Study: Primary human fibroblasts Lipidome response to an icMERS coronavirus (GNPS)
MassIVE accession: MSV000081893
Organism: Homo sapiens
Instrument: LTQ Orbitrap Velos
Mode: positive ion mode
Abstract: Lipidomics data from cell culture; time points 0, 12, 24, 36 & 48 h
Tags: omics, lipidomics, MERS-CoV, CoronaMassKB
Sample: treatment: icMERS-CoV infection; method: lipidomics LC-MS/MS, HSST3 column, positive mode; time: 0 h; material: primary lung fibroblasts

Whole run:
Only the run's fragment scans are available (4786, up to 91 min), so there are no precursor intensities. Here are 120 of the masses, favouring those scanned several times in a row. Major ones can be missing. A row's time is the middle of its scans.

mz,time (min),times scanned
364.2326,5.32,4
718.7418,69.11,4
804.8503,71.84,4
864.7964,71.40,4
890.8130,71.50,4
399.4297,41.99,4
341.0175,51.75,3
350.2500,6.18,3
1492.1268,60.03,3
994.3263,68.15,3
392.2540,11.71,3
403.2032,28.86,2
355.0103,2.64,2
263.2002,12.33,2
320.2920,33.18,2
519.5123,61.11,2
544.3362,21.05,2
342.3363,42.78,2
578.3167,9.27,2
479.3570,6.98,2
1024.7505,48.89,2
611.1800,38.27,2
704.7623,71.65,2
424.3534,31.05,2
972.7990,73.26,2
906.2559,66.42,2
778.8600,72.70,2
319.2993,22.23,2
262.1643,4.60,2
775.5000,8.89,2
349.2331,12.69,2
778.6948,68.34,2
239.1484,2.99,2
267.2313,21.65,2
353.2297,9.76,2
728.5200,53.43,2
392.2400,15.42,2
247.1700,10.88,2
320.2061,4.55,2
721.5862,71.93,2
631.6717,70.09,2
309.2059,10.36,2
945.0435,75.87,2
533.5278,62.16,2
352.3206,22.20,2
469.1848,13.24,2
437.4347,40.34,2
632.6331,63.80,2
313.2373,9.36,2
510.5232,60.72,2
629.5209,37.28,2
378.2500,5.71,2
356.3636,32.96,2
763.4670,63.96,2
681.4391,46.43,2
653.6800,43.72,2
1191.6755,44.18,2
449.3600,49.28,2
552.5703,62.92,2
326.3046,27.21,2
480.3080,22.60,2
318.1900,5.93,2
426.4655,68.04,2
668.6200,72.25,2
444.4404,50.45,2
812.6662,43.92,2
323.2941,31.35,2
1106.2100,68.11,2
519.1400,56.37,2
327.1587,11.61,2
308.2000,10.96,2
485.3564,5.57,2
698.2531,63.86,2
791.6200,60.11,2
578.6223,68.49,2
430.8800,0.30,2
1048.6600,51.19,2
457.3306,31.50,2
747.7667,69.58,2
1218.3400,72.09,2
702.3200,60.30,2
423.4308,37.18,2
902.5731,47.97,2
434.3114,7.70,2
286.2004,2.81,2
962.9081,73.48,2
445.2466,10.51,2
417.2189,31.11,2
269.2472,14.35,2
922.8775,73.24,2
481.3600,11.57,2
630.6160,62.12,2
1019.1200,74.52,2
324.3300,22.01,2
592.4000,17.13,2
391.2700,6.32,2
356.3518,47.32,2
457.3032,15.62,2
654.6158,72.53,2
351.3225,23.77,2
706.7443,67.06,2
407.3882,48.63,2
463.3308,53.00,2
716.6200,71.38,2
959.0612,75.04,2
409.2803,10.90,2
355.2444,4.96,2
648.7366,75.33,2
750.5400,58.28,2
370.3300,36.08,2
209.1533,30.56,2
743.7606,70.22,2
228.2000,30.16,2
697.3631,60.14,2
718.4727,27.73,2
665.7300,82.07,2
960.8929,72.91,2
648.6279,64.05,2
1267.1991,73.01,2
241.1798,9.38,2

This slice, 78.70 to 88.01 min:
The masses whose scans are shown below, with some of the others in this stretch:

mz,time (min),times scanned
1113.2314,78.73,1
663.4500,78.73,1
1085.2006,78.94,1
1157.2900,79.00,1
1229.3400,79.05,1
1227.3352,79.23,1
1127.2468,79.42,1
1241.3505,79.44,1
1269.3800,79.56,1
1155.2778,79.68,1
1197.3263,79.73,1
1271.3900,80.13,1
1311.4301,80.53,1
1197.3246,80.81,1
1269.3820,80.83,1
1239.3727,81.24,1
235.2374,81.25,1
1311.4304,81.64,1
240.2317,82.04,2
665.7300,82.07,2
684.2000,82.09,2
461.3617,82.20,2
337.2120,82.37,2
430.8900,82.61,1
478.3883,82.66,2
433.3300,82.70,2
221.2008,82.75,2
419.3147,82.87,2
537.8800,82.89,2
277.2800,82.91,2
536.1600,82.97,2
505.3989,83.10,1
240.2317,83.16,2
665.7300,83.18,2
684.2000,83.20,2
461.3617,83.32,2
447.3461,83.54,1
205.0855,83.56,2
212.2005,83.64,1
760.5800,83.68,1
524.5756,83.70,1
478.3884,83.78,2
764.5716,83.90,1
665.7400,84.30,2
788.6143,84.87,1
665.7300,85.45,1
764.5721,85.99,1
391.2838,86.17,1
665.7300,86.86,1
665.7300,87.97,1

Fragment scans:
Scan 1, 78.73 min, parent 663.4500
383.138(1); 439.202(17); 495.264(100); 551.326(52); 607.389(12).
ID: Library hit: Tris(2,4-di-tert-butylphenyl)phosphate; C42H63O4P; [M+H]+; CC(C)(C)c1ccc(OP(=O)(Oc2ccc(C(C)(C)C)cc2C(C)(C)C)Oc2ccc(C(C)(C)C)cc2C(C)(C)C)c(C(C)(C)C)c1.
Annotated peaks: 383.138 C22H24O4P+; 439.202 C26H32O4P+; 495.264 C30H40O4P+; 551.326 C34H48O4P+; 607.389 C38H56O4P+ (C4H8 lost)

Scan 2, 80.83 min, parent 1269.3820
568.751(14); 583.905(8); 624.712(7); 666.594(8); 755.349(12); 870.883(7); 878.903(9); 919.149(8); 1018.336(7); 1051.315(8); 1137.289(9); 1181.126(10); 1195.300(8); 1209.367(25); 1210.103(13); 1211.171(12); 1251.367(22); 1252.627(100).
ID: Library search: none. No confident formula. Neutral losses: H2O to 1251.367, C2H4O2 to 1209.367.

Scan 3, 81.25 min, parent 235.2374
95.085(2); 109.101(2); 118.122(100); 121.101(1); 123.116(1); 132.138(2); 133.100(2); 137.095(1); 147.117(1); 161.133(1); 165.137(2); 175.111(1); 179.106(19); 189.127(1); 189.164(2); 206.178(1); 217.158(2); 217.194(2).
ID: The ion is C12H31N2O2+. (p = 0.97).
Annotated peaks: 118.122 C6H16NO+

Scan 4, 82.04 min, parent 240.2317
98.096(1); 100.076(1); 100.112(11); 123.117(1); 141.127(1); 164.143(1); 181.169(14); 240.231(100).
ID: Ion formula probably C15H30NO+.

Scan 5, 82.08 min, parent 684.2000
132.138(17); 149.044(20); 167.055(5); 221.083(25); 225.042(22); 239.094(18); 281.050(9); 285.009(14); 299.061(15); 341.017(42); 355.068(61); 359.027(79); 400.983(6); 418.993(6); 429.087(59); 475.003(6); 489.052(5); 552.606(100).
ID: Likely siloxane background ion. (p = 0.95)

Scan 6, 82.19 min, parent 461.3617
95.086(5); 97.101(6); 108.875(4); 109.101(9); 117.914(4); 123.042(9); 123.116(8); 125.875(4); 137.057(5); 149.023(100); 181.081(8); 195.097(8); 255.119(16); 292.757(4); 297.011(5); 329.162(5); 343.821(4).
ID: Ion formula probably C29H49O4+. This scan alone may not settle the call. (p = 0.73).
Possible structures for C29H48O4 [M+H]+ (probability): 0.08 1-O-decyl 2-O-undecyl benzene-1,2-dicarboxylate, CCCCCCCCCCCOC(=O)c1ccccc1C(=O)OCCCCCCCCCC; 0.04 1-O-decyl 2-O-(9-methyldecyl) benzene-1,2-dicarboxylate, CCCCCCCCCCOC(=O)c1ccccc1C(=O)OCCCCCCCCC(C)C; 0.88 none of these
Annotated peaks: 95.086 C7H11+; 97.101 C7H13+; 109.101 C8H13+; 123.116 C9H15+; 149.023 C8H5O3+

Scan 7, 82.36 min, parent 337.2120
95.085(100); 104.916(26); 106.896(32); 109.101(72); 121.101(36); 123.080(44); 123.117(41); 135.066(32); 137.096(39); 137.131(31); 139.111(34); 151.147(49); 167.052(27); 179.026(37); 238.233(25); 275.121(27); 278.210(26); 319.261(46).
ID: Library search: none. Candidate ion formulas, none certain: C16H34O5P+ 0.22; C18H29N2O4+ 0.12. Low-mass fragments fit 123.117 C9H15+, 121.101 C9H13+, 109.101 C8H13+, 95.085 C7H11+.

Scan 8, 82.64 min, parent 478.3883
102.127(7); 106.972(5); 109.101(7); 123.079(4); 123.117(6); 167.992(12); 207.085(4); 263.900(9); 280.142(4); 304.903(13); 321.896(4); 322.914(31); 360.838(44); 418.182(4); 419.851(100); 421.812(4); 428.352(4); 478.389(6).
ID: Ion formula probably C29H52NO4+. This scan alone may not settle the call. Some main peaks are unassigned, so the spectrum may be mixed.

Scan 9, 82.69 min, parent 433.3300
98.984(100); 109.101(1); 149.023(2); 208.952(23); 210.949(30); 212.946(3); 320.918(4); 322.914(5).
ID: Ion formula probably C27H45O4+. This scan alone may not settle the call. Some main peaks are unassigned, so the spectrum may be mixed.

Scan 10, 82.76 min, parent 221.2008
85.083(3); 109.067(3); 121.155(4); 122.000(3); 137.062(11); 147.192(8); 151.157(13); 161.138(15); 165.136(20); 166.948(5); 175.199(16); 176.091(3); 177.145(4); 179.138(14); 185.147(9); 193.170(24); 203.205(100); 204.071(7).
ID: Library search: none. No confident formula. Neutral losses: C2H4 to 193.170.

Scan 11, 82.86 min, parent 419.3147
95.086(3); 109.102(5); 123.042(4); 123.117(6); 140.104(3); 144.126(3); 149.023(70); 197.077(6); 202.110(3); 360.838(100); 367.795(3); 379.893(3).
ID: C26H43O4+; most likely C26H42O4 as [M+H]+. No structure assigned.

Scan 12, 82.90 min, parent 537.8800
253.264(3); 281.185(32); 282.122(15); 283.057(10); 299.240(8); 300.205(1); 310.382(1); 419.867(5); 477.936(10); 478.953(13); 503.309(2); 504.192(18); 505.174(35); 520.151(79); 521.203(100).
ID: Likely inorganic or metal-containing ion. This scan alone may not settle the call. (p = 0.78)

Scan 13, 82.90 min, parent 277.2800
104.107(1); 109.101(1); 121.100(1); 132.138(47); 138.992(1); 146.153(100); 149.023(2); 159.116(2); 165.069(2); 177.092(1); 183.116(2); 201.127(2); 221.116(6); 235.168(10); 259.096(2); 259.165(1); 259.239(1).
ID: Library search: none. No confident formula.

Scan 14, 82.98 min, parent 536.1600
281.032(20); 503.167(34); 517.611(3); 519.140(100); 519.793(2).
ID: Likely siloxane background ion. This scan alone may not settle the call. (p = 0.93)

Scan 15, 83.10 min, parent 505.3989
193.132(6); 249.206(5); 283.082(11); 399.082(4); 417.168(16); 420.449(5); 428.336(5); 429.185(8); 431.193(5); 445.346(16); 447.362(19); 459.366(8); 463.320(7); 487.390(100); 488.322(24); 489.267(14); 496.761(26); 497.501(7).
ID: Ion formula probably C30H53N2O4+.

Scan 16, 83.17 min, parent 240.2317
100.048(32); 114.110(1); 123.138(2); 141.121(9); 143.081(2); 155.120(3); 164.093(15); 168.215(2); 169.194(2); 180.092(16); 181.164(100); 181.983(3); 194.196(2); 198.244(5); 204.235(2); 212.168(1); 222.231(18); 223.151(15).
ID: Ion formula probably C15H30NO+. This scan alone may not settle the call. Some main peaks are unassigned, so the spectrum may be mixed.

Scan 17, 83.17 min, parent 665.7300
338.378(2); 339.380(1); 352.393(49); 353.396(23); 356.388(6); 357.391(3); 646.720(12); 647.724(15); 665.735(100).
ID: Likely inorganic or metal-containing ion. This scan alone may not settle the call. (p = 0.75)

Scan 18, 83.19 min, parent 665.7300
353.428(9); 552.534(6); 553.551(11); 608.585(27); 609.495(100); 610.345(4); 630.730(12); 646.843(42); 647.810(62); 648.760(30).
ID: Likely inorganic or metal-containing ion. This scan alone may not settle the call. (p = 0.76)

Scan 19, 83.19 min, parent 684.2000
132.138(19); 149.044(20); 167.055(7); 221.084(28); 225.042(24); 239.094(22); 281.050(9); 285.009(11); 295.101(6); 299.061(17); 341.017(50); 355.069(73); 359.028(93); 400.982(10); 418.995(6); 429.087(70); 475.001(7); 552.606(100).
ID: Likely siloxane background ion. (p = 0.95)

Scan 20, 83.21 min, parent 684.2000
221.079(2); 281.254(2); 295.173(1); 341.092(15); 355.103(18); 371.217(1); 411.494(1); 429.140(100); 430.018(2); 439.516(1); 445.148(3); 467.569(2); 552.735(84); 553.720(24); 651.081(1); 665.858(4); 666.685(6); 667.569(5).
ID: Likely siloxane background ion. This scan alone may not settle the call. (p = 0.93)

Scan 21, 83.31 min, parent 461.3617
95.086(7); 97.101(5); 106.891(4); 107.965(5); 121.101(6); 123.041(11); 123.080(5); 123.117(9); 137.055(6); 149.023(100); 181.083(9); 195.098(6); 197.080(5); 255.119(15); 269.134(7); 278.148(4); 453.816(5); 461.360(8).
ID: C29H49O4+; most likely C29H48O4 as [M+H]+. No structure assigned. This scan alone may not settle the call. (p = 0.91).
Possible structures for C29H48O4 [M+H]+ (probability): 0.21 1-O-decyl 2-O-undecyl benzene-1,2-dicarboxylate, CCCCCCCCCCCOC(=O)c1ccccc1C(=O)OCCCCCCCCCC; 0.10 2-henicosoxycarbonylbenzoic acid, CCCCCCCCCCCCCCCCCCCCCOC(=O)c1ccccc1C(=O)O; 0.69 none of these
Annotated peaks: 95.086 C7H11+; 97.101 C7H13+; 121.101 C9H13+; 123.080 C8H11O+; 123.117 C9H15+; 149.023 C8H5O3+; 197.080 C10H13O4+; 461.360 C29H49O4+ (precursor)

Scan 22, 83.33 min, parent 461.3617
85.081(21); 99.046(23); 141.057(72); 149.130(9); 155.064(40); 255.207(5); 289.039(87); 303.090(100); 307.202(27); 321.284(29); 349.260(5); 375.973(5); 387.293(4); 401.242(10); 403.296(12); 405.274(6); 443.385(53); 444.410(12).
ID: The ion is C29H49O4+. This scan alone may not settle the call. Some main peaks are unassigned, so the spectrum may be mixed.

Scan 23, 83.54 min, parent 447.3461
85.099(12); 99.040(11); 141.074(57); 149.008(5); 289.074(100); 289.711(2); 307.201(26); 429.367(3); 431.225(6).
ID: Ion formula probably C28H47O4+. Some main peaks are unassigned, so the spectrum may be mixed.

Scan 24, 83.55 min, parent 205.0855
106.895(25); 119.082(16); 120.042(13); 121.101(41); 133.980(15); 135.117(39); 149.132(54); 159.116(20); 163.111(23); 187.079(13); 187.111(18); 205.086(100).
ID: Ion formula probably C12H13O3+. This spectrum alone may not be enough to confirm it.

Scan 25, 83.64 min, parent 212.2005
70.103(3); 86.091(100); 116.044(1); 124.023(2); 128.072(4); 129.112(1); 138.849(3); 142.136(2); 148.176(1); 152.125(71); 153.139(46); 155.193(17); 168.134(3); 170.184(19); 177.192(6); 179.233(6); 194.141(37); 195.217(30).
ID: Ion formula probably C13H26NO+. This scan alone may not settle the call. Some main peaks are unassigned, so the spectrum may be mixed.

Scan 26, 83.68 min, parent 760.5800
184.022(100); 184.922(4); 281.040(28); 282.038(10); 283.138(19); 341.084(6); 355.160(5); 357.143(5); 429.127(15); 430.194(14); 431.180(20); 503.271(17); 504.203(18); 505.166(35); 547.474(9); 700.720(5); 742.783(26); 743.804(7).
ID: Ion formula probably C42H83NO8P+. This scan alone may not settle the call.

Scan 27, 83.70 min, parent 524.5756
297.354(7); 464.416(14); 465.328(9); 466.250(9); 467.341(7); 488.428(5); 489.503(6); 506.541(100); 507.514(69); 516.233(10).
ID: Ion formula probably C35H74NO+. (p = 0.68)

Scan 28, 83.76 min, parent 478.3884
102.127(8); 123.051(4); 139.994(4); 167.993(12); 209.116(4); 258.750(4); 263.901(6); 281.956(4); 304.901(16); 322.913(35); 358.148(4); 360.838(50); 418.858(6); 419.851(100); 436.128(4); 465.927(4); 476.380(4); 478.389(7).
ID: Ion formula probably C29H52NO4+. This scan alone may not settle the call. Some main peaks are unassigned, so the spectrum may be mixed.

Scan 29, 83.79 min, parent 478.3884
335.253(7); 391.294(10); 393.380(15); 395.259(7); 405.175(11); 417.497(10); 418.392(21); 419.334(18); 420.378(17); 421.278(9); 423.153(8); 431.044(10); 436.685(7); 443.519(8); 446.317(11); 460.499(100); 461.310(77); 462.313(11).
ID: Ion formula probably C29H52NO4+. This scan alone may not settle the call.

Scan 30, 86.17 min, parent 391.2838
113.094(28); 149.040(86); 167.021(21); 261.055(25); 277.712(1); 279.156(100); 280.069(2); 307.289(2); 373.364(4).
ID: Ion formula probably C24H39O4+. (p = 0.66).
Possible structures for C24H38O4 [M+H]+ (probability): 0.44 Bis(2-ethylhexyl) terephthalate, CCCCC(CC)COC(=O)c1ccc(C(=O)OCC(CC)CCCC)cc1; 0.56 none of these
Annotated peaks: 279.156 C16H23O4+

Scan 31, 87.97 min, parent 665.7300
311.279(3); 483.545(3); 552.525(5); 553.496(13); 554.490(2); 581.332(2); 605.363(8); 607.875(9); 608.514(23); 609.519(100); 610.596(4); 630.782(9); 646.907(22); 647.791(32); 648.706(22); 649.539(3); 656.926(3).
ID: Likely inorganic or metal-containing ion. This scan alone may not settle the call. (p = 0.74)

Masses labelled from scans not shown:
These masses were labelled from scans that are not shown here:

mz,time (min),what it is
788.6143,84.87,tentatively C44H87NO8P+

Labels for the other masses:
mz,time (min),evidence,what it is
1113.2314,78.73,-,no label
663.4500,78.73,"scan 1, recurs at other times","putatively Tris(2,4-di-tert-butylphenyl)phosphate, C42H63O4P [M+H]+, usually a lab contaminant (perhaps background, or a peak's tail)"
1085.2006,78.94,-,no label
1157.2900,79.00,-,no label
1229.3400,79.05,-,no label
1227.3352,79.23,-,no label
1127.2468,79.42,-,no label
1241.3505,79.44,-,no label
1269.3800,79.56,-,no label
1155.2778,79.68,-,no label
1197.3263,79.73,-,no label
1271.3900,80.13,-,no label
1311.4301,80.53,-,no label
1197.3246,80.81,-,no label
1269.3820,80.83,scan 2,no label
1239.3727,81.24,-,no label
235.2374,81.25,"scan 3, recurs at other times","C12H31N2O2+ (perhaps background, or a peak's tail)"
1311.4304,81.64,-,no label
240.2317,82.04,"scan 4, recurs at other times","tentatively C15H30NO+ (perhaps background, or a peak's tail)"
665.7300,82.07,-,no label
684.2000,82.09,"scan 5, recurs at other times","probably a siloxane background ion (perhaps background, or a peak's tail)"
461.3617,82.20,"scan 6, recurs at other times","tentatively C29H49O4+ (perhaps background, or a peak's tail)"
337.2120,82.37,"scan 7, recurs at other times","no label (perhaps background, or a peak's tail)"
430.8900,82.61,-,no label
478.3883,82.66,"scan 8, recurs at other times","tentatively C29H52NO4+ (the spectrum may be mixed) (perhaps background, or a peak's tail)"
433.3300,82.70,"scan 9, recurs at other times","tentatively C27H45O4+ (the spectrum may be mixed) (perhaps background, or a peak's tail)"
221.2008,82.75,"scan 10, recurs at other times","no label (perhaps background, or a peak's tail)"
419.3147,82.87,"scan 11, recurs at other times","probably C26H42O4 [M+H]+ (perhaps background, or a peak's tail)"
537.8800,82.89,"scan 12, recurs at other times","probably an inorganic or metal-containing ion (perhaps background, or a peak's tail)"
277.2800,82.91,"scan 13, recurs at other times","no label (perhaps background, or a peak's tail)"
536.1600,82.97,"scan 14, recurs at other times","probably a siloxane background ion (perhaps background, or a peak's tail)"
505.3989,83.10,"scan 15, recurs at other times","tentatively C30H53N2O4+ (perhaps background, or a peak's tail)"
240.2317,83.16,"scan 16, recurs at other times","tentatively C15H30NO+ (the spectrum may be mixed) (perhaps background, or a peak's tail)"
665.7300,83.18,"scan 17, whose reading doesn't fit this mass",no label
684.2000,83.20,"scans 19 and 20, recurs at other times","probably a siloxane background ion (perhaps background, or a peak's tail)"
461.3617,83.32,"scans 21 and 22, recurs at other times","probably C29H48O4 [M+H]+ (perhaps background, or a peak's tail)"
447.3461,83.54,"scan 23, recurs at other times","tentatively C28H47O4+ (the spectrum may be mixed) (perhaps background, or a peak's tail)"
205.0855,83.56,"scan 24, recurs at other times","tentatively C12H13O3+ (perhaps background, or a peak's tail)"
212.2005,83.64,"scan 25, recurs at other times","tentatively C13H26NO+ (the spectrum may be mixed) (perhaps background, or a peak's tail)"
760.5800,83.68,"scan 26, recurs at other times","tentatively C42H83NO8P+ (perhaps background, or a peak's tail)"
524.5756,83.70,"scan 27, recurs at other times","tentatively C35H74NO+ (perhaps background, or a peak's tail)"
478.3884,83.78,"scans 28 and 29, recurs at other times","tentatively C29H52NO4+ (the spectrum may be mixed) (perhaps background, or a peak's tail)"
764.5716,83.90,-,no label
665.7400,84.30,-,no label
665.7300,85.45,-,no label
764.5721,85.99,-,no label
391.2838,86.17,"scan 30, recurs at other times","tentatively C24H39O4+ (perhaps background, or a peak's tail)"
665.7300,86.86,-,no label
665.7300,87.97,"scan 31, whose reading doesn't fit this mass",no label